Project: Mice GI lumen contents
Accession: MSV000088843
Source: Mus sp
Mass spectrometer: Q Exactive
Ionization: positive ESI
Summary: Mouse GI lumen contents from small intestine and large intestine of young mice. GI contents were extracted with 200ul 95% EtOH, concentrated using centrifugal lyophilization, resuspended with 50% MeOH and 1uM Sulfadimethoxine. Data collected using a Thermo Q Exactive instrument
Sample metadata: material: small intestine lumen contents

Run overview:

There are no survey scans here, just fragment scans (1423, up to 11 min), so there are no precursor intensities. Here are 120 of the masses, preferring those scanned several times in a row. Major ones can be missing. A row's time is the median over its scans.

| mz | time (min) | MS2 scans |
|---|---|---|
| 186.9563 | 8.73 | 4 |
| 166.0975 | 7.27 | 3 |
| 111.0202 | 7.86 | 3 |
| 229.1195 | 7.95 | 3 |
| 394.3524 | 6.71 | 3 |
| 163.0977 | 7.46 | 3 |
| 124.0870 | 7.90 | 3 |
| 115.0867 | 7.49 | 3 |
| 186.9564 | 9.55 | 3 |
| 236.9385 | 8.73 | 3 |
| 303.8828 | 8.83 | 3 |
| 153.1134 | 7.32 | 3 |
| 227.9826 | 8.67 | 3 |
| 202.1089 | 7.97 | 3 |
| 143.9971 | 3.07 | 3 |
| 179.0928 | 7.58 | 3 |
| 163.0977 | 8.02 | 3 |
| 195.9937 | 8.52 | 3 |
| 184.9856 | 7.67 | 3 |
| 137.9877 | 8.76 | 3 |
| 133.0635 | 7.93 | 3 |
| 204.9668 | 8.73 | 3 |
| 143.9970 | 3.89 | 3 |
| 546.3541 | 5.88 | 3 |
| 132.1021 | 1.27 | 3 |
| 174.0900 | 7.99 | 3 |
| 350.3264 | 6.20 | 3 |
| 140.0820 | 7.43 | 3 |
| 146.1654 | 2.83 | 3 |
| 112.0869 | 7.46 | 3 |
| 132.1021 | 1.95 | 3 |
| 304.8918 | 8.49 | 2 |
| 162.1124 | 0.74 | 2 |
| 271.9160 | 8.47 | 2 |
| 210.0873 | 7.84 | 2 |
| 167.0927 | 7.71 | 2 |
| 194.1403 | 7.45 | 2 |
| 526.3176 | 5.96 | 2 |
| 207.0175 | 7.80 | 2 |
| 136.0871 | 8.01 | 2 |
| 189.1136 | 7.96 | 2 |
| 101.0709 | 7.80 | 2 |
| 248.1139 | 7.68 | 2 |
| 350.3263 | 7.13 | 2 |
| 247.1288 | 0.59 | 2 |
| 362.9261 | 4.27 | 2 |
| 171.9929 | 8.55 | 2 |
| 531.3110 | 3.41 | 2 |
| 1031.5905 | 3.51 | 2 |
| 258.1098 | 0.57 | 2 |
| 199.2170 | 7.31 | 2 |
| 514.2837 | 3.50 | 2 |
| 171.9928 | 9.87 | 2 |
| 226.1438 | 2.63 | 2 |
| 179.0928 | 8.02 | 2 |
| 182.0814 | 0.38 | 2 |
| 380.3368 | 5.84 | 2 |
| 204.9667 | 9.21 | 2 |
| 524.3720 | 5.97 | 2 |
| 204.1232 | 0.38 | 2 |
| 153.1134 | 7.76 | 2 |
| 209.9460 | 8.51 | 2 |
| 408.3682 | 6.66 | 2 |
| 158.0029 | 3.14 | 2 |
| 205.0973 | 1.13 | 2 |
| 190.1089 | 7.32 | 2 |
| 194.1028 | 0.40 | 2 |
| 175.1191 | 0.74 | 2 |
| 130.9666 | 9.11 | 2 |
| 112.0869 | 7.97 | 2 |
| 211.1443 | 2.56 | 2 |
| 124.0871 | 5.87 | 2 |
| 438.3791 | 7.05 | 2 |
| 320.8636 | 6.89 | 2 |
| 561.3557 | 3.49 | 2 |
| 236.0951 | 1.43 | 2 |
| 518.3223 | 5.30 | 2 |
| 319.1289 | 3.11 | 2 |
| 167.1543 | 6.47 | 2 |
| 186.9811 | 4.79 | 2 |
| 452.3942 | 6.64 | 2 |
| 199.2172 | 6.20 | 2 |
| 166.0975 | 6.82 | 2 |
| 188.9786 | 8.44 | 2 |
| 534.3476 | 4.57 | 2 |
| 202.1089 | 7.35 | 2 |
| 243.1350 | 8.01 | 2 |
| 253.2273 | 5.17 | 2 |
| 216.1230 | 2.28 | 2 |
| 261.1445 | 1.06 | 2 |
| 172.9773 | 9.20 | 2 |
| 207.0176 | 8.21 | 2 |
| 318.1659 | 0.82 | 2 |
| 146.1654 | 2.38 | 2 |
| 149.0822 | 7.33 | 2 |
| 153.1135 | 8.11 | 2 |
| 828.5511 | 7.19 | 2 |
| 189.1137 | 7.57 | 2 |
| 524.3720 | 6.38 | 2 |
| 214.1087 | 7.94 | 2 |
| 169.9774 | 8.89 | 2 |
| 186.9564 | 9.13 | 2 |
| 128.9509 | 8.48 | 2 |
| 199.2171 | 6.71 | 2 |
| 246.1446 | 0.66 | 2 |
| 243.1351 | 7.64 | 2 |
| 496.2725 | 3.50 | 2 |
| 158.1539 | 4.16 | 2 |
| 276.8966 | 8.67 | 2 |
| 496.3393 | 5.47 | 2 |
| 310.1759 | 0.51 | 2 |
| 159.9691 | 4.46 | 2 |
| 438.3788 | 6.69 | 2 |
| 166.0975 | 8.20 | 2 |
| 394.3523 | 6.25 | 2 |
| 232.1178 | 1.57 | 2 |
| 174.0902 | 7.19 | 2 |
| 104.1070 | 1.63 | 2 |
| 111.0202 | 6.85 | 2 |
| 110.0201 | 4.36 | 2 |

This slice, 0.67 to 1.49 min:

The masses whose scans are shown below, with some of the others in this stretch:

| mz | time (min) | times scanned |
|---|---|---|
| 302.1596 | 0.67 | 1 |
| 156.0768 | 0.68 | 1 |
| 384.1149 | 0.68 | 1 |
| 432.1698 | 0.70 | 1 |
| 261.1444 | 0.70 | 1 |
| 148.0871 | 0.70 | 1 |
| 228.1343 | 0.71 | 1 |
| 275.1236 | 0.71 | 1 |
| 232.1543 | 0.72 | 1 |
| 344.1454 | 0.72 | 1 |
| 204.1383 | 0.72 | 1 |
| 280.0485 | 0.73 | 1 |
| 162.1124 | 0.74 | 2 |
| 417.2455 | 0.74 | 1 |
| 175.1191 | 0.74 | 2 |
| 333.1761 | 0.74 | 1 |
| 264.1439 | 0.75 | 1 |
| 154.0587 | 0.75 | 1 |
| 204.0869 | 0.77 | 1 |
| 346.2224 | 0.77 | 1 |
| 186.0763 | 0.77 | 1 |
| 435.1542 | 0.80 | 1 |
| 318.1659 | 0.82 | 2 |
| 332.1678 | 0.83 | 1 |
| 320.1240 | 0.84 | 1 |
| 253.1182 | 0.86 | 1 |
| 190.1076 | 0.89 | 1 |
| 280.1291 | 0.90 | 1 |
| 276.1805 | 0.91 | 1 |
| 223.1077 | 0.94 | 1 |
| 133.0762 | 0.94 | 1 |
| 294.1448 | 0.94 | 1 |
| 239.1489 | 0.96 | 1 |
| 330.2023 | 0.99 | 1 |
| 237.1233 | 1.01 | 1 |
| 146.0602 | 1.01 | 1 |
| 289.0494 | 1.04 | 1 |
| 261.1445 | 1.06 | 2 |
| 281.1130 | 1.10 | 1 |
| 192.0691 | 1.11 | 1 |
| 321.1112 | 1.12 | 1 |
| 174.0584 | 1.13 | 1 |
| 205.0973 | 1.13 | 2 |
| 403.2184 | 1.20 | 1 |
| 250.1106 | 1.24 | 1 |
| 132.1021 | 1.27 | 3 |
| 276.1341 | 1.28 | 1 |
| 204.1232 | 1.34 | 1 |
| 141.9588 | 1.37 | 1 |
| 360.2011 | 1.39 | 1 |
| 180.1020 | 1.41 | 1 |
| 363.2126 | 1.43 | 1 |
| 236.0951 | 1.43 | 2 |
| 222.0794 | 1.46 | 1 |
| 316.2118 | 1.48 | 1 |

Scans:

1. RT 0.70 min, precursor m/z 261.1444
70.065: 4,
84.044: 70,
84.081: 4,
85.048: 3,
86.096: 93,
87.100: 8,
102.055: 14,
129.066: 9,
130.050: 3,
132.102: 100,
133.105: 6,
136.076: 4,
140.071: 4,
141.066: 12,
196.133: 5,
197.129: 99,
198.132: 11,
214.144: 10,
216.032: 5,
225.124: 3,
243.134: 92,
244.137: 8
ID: Likely formula C11H20N2O5 ([M+H]+, ion C11H21N2O5+).
Structure candidates for C11H20N2O5 [M+H]+, most likely first: glutamylisoleucine, CCC(C)C(NC(=O)C(N)CCC(=O)O)C(=O)O (0.43); Glu-Leu, CC(C)CC(NC(=O)C(N)CCC(=O)O)C(=O)O (0.03); gamma-Glu-Ile, CCC(C)C(NC(=O)CCC(N)C(=O)O)C(=O)O (0.03); none of these (0.51)
Annotated peaks: 243.134 C11H19N2O4+; 197.129 C10H17N2O2+; 141.066 C6H9N2O2+; 136.076 C8H10NO+; 132.102 C6H14NO2+; 129.066 C5H9N2O2+; 102.055 C4H8NO2+; 86.096 C5H12N+; 84.044 C4H6NO+; 70.065 C4H8N+

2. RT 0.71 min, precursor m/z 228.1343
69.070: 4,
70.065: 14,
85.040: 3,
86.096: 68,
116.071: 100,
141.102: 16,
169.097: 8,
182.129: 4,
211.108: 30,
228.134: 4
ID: Likely formula C10H17N3O3 ([M+H]+, ion C10H18N3O3+).
Structure candidates for C10H17N3O3 [M+H]+, most likely first: CCC(C)C(NC(=O)C=CC(=N)N)C(=O)O (in silico) (0.19); none of these (0.81)
Annotated peaks: 228.134 C10H18N3O3+ precursor; 211.108 C10H15N2O3+; 182.129 C9H16N3O+; 169.097 C8H13N2O2+; 141.102 C7H13N2O+; 116.071 C5H10NO2+; 86.096 C5H12N+; 70.065 C4H8N+

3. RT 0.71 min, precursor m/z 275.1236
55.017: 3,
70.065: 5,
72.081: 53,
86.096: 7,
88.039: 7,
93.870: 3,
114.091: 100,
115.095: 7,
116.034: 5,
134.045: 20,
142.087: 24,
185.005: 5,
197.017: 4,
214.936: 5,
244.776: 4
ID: Likely formula C11H18N2O6 ([M+H]+, ion C11H19N2O6+). Class: Carboxylic acids and derivatives.
Annotated peaks: 142.087 C7H12NO2+; 134.045 C4H8NO4+; 116.034 C4H6NO3+; 114.091 C6H12NO+; 88.039 C3H6NO2+; 86.096 C5H12N+; 72.081 C4H10N+; 70.065 C4H8N+

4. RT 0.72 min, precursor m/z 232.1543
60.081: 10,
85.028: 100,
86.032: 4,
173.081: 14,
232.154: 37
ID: CAR 4:0, C11H21NO4, [M+H]+ (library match).
Annotated peaks: 232.154 C11H22NO4+ precursor; 173.081 C8H13O4+; 85.028 C4H5O2+; 60.081 C3H10N+

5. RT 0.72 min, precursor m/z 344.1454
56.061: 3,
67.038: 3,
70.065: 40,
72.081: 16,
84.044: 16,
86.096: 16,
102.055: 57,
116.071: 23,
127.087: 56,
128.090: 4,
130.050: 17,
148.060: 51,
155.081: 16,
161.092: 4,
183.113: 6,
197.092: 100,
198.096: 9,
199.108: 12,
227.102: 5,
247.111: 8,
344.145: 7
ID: Likely formula C14H21N3O7 ([M+H]+, ion C14H22N3O7+).
Annotated peaks: 344.145 C14H22N3O7+ precursor; 227.102 C10H15N2O4+; 199.108 C9H15N2O3+; 197.092 C9H13N2O3+; 183.113 C9H15N2O2+; 161.092 C6H13N2O3+; 155.081 C7H11N2O2+; 148.060 C5H10NO4+; 130.050 C5H8NO3+; 127.087 C6H11N2O+; 116.071 C5H10NO2+; 102.055 C4H8NO2+; 86.096 C5H12N+; 84.044 C4H6NO+; 72.081 C4H10N+; 70.065 C4H8N+

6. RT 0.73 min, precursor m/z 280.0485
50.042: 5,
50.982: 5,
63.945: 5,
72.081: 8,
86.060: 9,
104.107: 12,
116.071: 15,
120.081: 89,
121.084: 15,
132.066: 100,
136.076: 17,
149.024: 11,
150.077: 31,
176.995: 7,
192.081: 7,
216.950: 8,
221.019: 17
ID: Small ions: 150.077 C6H8N5+, 136.076 C8H10NO+, 132.066 C5H10NO3+, 120.081 C8H10N+, 116.071 C5H10NO2+, 86.060 C4H8NO+, 72.081 C4H10N+. Often a marker: 136.076 (tyrosine immonium), 120.081 (phenylalanine immonium); isomers are possible. No formula scored well. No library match.

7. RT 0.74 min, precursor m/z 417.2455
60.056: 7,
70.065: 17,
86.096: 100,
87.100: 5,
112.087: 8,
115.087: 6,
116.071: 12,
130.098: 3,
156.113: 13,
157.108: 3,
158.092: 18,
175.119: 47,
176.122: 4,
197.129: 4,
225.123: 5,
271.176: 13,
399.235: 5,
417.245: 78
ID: Likely formula C17H32N6O6 ([M+H]+, ion C17H33N6O6+).
Annotated peaks: 417.245 C17H33N6O6+ precursor; 399.235 C17H31N6O5+; 271.176 C12H23N4O3+; 225.123 C11H17N2O3+; 197.129 C10H17N2O2+; 175.119 C6H15N4O2+; 158.092 C6H12N3O2+; 156.113 C7H14N3O+; 116.071 C5H10NO2+; 115.087 C5H11N2O+; 112.087 C5H10N3+; 86.096 C5H12N+; 70.065 C4H8N+

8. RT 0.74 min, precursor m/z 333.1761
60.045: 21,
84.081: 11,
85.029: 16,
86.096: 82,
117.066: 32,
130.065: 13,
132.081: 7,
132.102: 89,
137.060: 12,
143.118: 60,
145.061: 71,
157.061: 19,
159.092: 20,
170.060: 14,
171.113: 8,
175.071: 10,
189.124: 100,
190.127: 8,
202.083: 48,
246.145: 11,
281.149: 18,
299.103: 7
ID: Likely formula C13H24N4O6 ([M+H]+, ion C13H25N4O6+).
Structure candidates for C13H24N4O6 [M+H]+, most likely first: Gly-Ser-Gly-Leu, CC(C)CC(NC(=O)CNC(=O)C(CO)NC(=O)CN)C(=O)O (0.11); CC(C)CC(NC(=O)CNC(=O)CNC(=O)C(N)CO)C(=O)O (in silico) (0.11); CCC(C)C(NC(=O)CNC(=O)CNC(=O)C(N)CO)C(=O)O (in silico) (0.06); none of these (0.72)
Annotated peaks: 246.145 C10H20N3O4+; 202.083 C7H12N3O4+; 189.124 C8H17N2O3+; 175.071 C6H11N2O4+; 171.113 C8H15N2O2+; 170.060 C11H8NO+; 159.092 C10H11N2+; 157.061 C6H9N2O3+; 145.061 C5H9N2O3+; 143.118 C7H15N2O+; 137.060 C8H9O2+; 132.102 C6H14NO2+; 132.081 C9H10N+; 130.065 C9H8N+; 117.066 C4H9N2O2+; 86.096 C5H12N+; 85.029 C4H5O2+; 84.081 C5H10N+; 60.045 C2H6NO+

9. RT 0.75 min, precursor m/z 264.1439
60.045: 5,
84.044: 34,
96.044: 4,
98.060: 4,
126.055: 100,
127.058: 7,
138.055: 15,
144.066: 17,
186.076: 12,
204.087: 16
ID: Likely formula C11H21NO6 ([M+H]+, ion C11H22NO6+).
Structure candidates for C11H21NO6 [M+H]+, most likely first: CC(=O)NC1C(OC(C)C)OC(CO)C(O)C1O (0.25); CCCOC1OC(CO)C(O)C(O)C1NC(C)=O (0.09); none of these (0.66)
Annotated peaks: 204.087 C8H14NO5+; 186.076 C8H12NO4+; 144.066 C6H10NO3+; 138.055 C7H8NO2+; 126.055 C6H8NO2+; 98.060 C5H8NO+; 96.044 C5H6NO+; 84.044 C4H6NO+; 60.045 C2H6NO+

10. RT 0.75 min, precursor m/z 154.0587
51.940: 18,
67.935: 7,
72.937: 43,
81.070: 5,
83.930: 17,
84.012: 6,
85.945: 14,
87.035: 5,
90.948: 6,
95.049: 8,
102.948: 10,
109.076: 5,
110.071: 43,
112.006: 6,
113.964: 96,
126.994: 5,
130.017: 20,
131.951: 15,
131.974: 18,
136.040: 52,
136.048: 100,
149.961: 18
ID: The ion is C4H9N3NaO2+. Another ion of the same compound would help confirm this. Some main peaks are unassigned, so the spectrum may be mixed.

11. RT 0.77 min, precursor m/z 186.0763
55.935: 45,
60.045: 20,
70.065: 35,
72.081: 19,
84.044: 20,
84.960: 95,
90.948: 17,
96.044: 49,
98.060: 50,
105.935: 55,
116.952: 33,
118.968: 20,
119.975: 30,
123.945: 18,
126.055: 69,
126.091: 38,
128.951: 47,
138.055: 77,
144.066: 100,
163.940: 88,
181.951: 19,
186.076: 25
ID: The ion is C8H12NO4+. Another ion of the same compound would help confirm this.
Annotated peaks: 186.076 C8H12NO4+ precursor; 144.066 C6H10NO3+; 138.055 C7H8NO2+; 126.055 C6H8NO2+; 98.060 C5H8NO+; 96.044 C5H6NO+; 84.044 C4H6NO+; 72.081 C4H10N+; 70.065 C4H8N+; 60.045 C2H6NO+

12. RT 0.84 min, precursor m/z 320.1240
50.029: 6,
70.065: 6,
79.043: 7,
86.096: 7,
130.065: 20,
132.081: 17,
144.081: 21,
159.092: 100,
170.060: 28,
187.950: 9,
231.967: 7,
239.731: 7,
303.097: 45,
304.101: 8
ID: [M+H]+ of C15H17N3O5; probably Tryptophyl-Aspartate, NC(Cc1c[nH]c2ccccc12)C(=O)NC(CC(=O)O)C(=O)O or a near isomer.
Annotated peaks: 303.097 C15H15N2O5+; 170.060 C11H8NO+; 159.092 C10H11N2+; 144.081 C10H10N+; 132.081 C9H10N+; 130.065 C9H8N+; 86.096 C5H12N+; 70.065 C4H8N+

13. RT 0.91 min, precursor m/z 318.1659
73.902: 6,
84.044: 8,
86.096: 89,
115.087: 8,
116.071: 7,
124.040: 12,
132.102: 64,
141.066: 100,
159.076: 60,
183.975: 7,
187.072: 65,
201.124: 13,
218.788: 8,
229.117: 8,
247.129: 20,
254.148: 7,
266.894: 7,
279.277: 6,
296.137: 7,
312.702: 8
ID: Tentatively Gly-Glu-Leu, CC(C)CC(NC(=O)C(CCC(=O)O)NC(=O)CN)C(=O)O or a related isomer (C13H23N3O6, [M+H]+). Class: Carboxylic acids and derivatives.
Structure candidates for C13H23N3O6 [M+H]+, most likely first: Gly-Glu-Leu, CC(C)CC(NC(=O)C(CCC(=O)O)NC(=O)CN)C(=O)O (0.33); Gly-Glu-Ile, CCC(C)C(NC(=O)C(CCC(=O)O)NC(=O)CN)C(=O)O (0.09); none of these (0.58)
Annotated peaks: 247.129 C10H19N2O5+; 201.124 C9H17N2O3+; 187.072 C7H11N2O4+; 159.076 C6H11N2O3+; 141.066 C6H9N2O2+; 132.102 C6H14NO2+; 124.040 C6H6NO2+; 116.071 C5H10NO2+; 115.087 C5H11N2O+; 86.096 C5H12N+; 84.044 C4H6NO+

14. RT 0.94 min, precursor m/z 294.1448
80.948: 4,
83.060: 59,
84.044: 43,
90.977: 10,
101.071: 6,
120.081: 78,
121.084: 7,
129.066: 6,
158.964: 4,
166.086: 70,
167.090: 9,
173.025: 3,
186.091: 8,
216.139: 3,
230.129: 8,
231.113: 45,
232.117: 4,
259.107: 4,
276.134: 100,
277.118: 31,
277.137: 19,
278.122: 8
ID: Tentatively Gln-Phe, NC(=O)CCC(N)C(=O)NC(Cc1ccccc1)C(=O)O or a related isomer (C14H19N3O4, [M+H]+). Class: Carboxylic acids and derivatives.
Annotated peaks: 277.118 C14H17N2O4+; 276.134 C14H18N3O3+; 259.107 C14H15N2O3+; 231.113 C13H15N2O2+; 230.129 C13H16N3O+; 186.091 C12H12NO+; 166.086 C9H12NO2+; 129.066 C5H9N2O2+; 120.081 C8H10N+; 101.071 C4H9N2O+; 84.044 C4H6NO+; 83.060 C4H7N2+

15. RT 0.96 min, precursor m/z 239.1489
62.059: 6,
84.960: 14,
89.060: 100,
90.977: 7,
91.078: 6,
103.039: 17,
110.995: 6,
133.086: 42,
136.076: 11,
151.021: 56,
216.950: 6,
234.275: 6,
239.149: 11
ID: [M+H]+ of C10H22O6, probably pentaethylene glycol, OCCOCCOCCOCCOCCO. Class: Organooxygen compounds. A better scan would help confirm this.
Structure candidates for C10H22O6 [M+H]+, most likely first: pentaethylene glycol, OCCOCCOCCOCCOCCO (0.74); none of these (0.26)
Annotated peaks: 239.149 C10H23O6+ precursor; 133.086 C6H13O3+ from *CCOCCOCCO; 103.039 C4H7O3+; 89.060 C4H9O2+ from *CCOCCO

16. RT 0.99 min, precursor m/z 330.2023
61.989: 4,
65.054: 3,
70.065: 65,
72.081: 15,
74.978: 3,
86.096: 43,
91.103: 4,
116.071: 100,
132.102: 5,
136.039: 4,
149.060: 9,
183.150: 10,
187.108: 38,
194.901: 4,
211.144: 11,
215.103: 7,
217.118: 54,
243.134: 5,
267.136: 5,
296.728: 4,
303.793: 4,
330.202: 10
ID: Tentatively Ile-Pro-Thr, CCC(C)C(N)C(=O)N1CCCC1C(=O)NC(C(=O)O)C(C)O or a related isomer (C15H27N3O5, [M+H]+).
Annotated peaks: 330.202 C15H28N3O5+ precursor; 243.134 C11H19N2O4+; 217.118 C9H17N2O4+; 215.103 C9H15N2O4+; 211.144 C11H19N2O2+; 187.108 C8H15N2O3+; 183.150 C10H19N2O+; 149.060 C9H9O2+; 136.039 C7H6NO2+; 132.102 C6H14NO2+; 116.071 C5H10NO2+; 86.096 C5H12N+; 72.081 C4H10N+; 70.065 C4H8N+

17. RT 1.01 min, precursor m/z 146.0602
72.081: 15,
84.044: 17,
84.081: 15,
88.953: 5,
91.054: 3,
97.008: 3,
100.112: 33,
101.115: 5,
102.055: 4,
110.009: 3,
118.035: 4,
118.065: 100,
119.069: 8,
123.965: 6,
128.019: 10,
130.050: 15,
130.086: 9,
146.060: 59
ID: The ion is C9H8NO+. Possibly formed in the source.

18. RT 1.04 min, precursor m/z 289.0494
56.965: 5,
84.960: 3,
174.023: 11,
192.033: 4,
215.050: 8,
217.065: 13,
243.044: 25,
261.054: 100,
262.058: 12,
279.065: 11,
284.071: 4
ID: Mass differences fit CO to 261.054, CH2O2 to 243.044. No formula scored well. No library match.

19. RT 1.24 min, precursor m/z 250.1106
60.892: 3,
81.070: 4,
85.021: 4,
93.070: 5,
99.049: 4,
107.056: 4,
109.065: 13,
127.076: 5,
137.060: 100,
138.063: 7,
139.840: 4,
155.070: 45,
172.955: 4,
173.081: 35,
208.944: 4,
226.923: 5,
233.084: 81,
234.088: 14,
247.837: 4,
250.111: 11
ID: Likely formula C10H16O4S ([M+NH4]+, ion C10H20NO4S+).
Annotated peaks: 250.111 C10H20NO4S+ precursor; 233.084 C10H17O4S+; 173.081 C8H13O4+; 155.070 C8H11O3+; 137.060 C8H9O2+; 127.076 C7H11O2+; 109.065 C7H9O+; 93.070 C7H9+; 81.070 C6H9+

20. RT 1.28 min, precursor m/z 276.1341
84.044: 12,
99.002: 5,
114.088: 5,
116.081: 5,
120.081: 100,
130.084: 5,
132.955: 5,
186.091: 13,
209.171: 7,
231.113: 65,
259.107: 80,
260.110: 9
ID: The ion is C14H18N3O3+. Class: Carboxylic acids and derivatives.
Annotated peaks: 259.107 C14H15N2O3+; 231.113 C13H15N2O2+; 186.091 C12H12NO+; 120.081 C8H10N+; 116.081 C4H10N3O+; 84.044 C4H6NO+

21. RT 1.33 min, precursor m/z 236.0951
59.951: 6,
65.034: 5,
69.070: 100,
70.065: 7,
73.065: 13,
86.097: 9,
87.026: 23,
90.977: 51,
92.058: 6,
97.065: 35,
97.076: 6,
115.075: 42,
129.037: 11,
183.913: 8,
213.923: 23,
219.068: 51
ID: The ion is C9H18NO4S+. Class: Carboxylic acids and derivatives.
Annotated peaks: 219.068 C9H15O4S+; 129.037 C6H9OS+; 115.075 C6H11O2+; 97.065 C6H9O+; 87.026 C4H7S+; 86.097 C5H12N+; 73.065 C4H9O+; 70.065 C4H8N+; 69.070 C5H9+

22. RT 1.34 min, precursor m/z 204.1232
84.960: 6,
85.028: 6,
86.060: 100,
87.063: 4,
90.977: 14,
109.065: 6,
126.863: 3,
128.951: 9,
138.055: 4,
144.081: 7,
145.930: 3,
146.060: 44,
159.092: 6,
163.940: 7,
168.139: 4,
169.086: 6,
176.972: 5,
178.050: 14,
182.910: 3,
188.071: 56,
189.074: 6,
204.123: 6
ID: Tentative composition C9H18NO4+. Some main peaks are unassigned, so the spectrum may be mixed.

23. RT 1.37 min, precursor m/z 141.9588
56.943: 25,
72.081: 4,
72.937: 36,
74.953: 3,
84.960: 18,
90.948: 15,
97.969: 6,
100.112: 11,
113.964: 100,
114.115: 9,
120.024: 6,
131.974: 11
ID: Likely inorganic or metal-containing ion.

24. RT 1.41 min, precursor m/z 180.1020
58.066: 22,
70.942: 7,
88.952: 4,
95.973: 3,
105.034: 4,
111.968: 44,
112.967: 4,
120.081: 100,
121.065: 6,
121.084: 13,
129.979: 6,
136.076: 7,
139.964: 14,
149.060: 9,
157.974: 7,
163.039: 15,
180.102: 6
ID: [M+H]+ of C10H13NO2: Methyl l-phenylalaninate, COC(=O)C(N)Cc1ccccc1.
Structure candidates for C10H13NO2 [M+H]+, most likely first: Methyl l-phenylalaninate, COC(=O)C(N)Cc1ccccc1 (0.96); none of these (0.04)
Annotated peaks: 180.102 C10H14NO2+ precursor; 149.060 C9H9O2+; 136.076 C8H10NO+; 121.065 C8H9O+; 120.081 C8H10N+ phenylalanine immonium; 105.034 C7H5O+; 58.066 C3H8N+

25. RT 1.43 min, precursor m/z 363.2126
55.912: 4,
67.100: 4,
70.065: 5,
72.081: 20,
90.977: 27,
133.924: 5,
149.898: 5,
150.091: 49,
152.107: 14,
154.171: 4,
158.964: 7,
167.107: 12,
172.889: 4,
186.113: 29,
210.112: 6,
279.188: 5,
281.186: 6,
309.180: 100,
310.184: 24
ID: Mass differences fit 3 H2O to 309.180. Formula candidates: C16H31N2O7+, score 0.61. Under C16H31N2O7+: assigned product ions: 309.180 C16H25N2O4+, 281.186 C15H25N2O3+, 186.113 C9H16NO3+, 167.107 C10H15O2+, 152.107 C9H14NO+, 150.091 C9H12NO+, 72.081 C4H10N+, 70.065 C4H8N+. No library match.

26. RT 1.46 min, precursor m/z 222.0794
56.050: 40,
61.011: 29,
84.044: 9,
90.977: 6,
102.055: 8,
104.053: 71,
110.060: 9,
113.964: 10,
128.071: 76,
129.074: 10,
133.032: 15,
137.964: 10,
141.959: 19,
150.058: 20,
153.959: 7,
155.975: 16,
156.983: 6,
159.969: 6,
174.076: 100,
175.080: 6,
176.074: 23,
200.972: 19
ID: Tentatively N-lactoyl-Methionine, CSCCC(NC(=O)C(C)O)C(=O)O or a related isomer (C8H15NO4S, [M+H]+). Class: Carboxylic acids and derivatives.
Structure candidates for C8H15NO4S [M+H]+, most likely first: N-lactoyl-Methionine, CSCCC(NC(=O)C(C)O)C(=O)O (0.35); none of these (0.65)
Annotated peaks: 176.074 C7H14NO2S+; 174.076 C7H12NO4+; 150.058 C5H12NO2S+; 133.032 C5H9O2S+; 128.071 C6H10NO2+; 113.964 C3NO2S+; 110.060 C6H8NO+; 104.053 C4H10NS+; 102.055 C4H8NO2+; 84.044 C4H6NO+; 61.011 C2H5S+; 56.050 C3H6N+

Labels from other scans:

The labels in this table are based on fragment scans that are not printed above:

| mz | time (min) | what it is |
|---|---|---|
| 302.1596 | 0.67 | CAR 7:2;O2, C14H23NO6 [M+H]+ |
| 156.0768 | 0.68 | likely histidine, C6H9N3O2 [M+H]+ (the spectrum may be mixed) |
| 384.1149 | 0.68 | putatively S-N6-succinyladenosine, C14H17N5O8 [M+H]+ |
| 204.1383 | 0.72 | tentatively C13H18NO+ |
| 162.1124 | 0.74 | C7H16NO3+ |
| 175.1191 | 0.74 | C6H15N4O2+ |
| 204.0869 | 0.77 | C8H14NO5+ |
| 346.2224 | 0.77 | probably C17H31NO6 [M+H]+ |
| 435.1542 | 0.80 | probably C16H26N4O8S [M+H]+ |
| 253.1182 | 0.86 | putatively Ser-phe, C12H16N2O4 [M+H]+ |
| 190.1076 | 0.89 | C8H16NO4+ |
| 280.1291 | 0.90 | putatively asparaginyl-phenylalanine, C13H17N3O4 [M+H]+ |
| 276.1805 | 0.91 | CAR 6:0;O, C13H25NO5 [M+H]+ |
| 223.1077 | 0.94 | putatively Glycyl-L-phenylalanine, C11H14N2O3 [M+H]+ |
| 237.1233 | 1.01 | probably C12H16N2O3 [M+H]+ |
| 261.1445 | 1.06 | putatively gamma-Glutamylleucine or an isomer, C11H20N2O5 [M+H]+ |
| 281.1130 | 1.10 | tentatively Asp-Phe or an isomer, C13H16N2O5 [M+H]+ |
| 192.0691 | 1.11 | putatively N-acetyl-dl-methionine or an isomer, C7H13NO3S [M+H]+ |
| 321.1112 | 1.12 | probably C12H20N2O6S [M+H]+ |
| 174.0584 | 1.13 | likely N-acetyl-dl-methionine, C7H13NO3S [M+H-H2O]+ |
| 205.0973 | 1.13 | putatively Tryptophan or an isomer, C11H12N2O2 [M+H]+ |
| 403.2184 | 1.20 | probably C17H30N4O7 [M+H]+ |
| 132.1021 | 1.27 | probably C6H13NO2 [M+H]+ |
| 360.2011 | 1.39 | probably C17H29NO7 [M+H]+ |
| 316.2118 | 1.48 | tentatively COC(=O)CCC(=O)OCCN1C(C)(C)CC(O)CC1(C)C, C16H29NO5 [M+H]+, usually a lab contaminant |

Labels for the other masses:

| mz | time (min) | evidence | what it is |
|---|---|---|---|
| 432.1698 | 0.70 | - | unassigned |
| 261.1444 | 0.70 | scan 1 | probably C11H20N2O5 [M+H]+ |
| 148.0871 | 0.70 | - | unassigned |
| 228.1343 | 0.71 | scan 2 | probably C10H17N3O3 [M+H]+ |
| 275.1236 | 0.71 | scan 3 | probably C11H18N2O6 [M+H]+ |
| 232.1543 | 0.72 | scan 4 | putatively CAR 4:0, C11H21NO4 [M+H]+ |
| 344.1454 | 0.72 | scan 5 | probably C14H21N3O7 [M+H]+ |
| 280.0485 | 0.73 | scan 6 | unassigned |
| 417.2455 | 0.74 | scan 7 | probably C17H32N6O6 [M+H]+ |
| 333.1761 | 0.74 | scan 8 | probably C13H24N4O6 [M+H]+ |
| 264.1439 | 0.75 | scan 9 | probably C11H21NO6 [M+H]+ |
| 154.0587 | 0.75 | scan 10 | probably C4H9N3NaO2+ (the spectrum may be mixed) |
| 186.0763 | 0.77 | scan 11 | probably C8H12NO4+ |
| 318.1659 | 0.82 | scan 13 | tentatively Gly-Glu-Leu or an isomer, C13H23N3O6 [M+H]+ |
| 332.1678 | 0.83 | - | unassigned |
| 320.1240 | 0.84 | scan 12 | likely Tryptophyl-Aspartate or an isomer, C15H17N3O5 [M+H]+ |
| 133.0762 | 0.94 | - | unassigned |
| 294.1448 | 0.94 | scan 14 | tentatively Gln-Phe or an isomer, C14H19N3O4 [M+H]+ |
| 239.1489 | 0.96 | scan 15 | likely pentaethylene glycol, C10H22O6 [M+H]+, usually a lab contaminant |
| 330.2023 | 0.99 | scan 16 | tentatively Ile-Pro-Thr or an isomer, C15H27N3O5 [M+H]+ |
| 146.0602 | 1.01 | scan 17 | probably C9H8NO+ |
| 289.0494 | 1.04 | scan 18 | unassigned |
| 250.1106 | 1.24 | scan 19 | probably C10H16O4S [M+NH4]+ |
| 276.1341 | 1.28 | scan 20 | C14H18N3O3+ |
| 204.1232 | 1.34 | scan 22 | tentatively C9H18NO4+ (the spectrum may be mixed) |
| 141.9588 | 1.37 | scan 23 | probably an inorganic or metal-containing ion |
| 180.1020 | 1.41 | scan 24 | Methyl l-phenylalaninate, C10H13NO2 [M+H]+ |
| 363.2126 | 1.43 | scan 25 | unassigned |
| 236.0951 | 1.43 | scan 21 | C9H18NO4S+ |
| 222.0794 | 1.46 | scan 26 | tentatively N-lactoyl-Methionine or an isomer, C8H15NO4S [M+H]+ |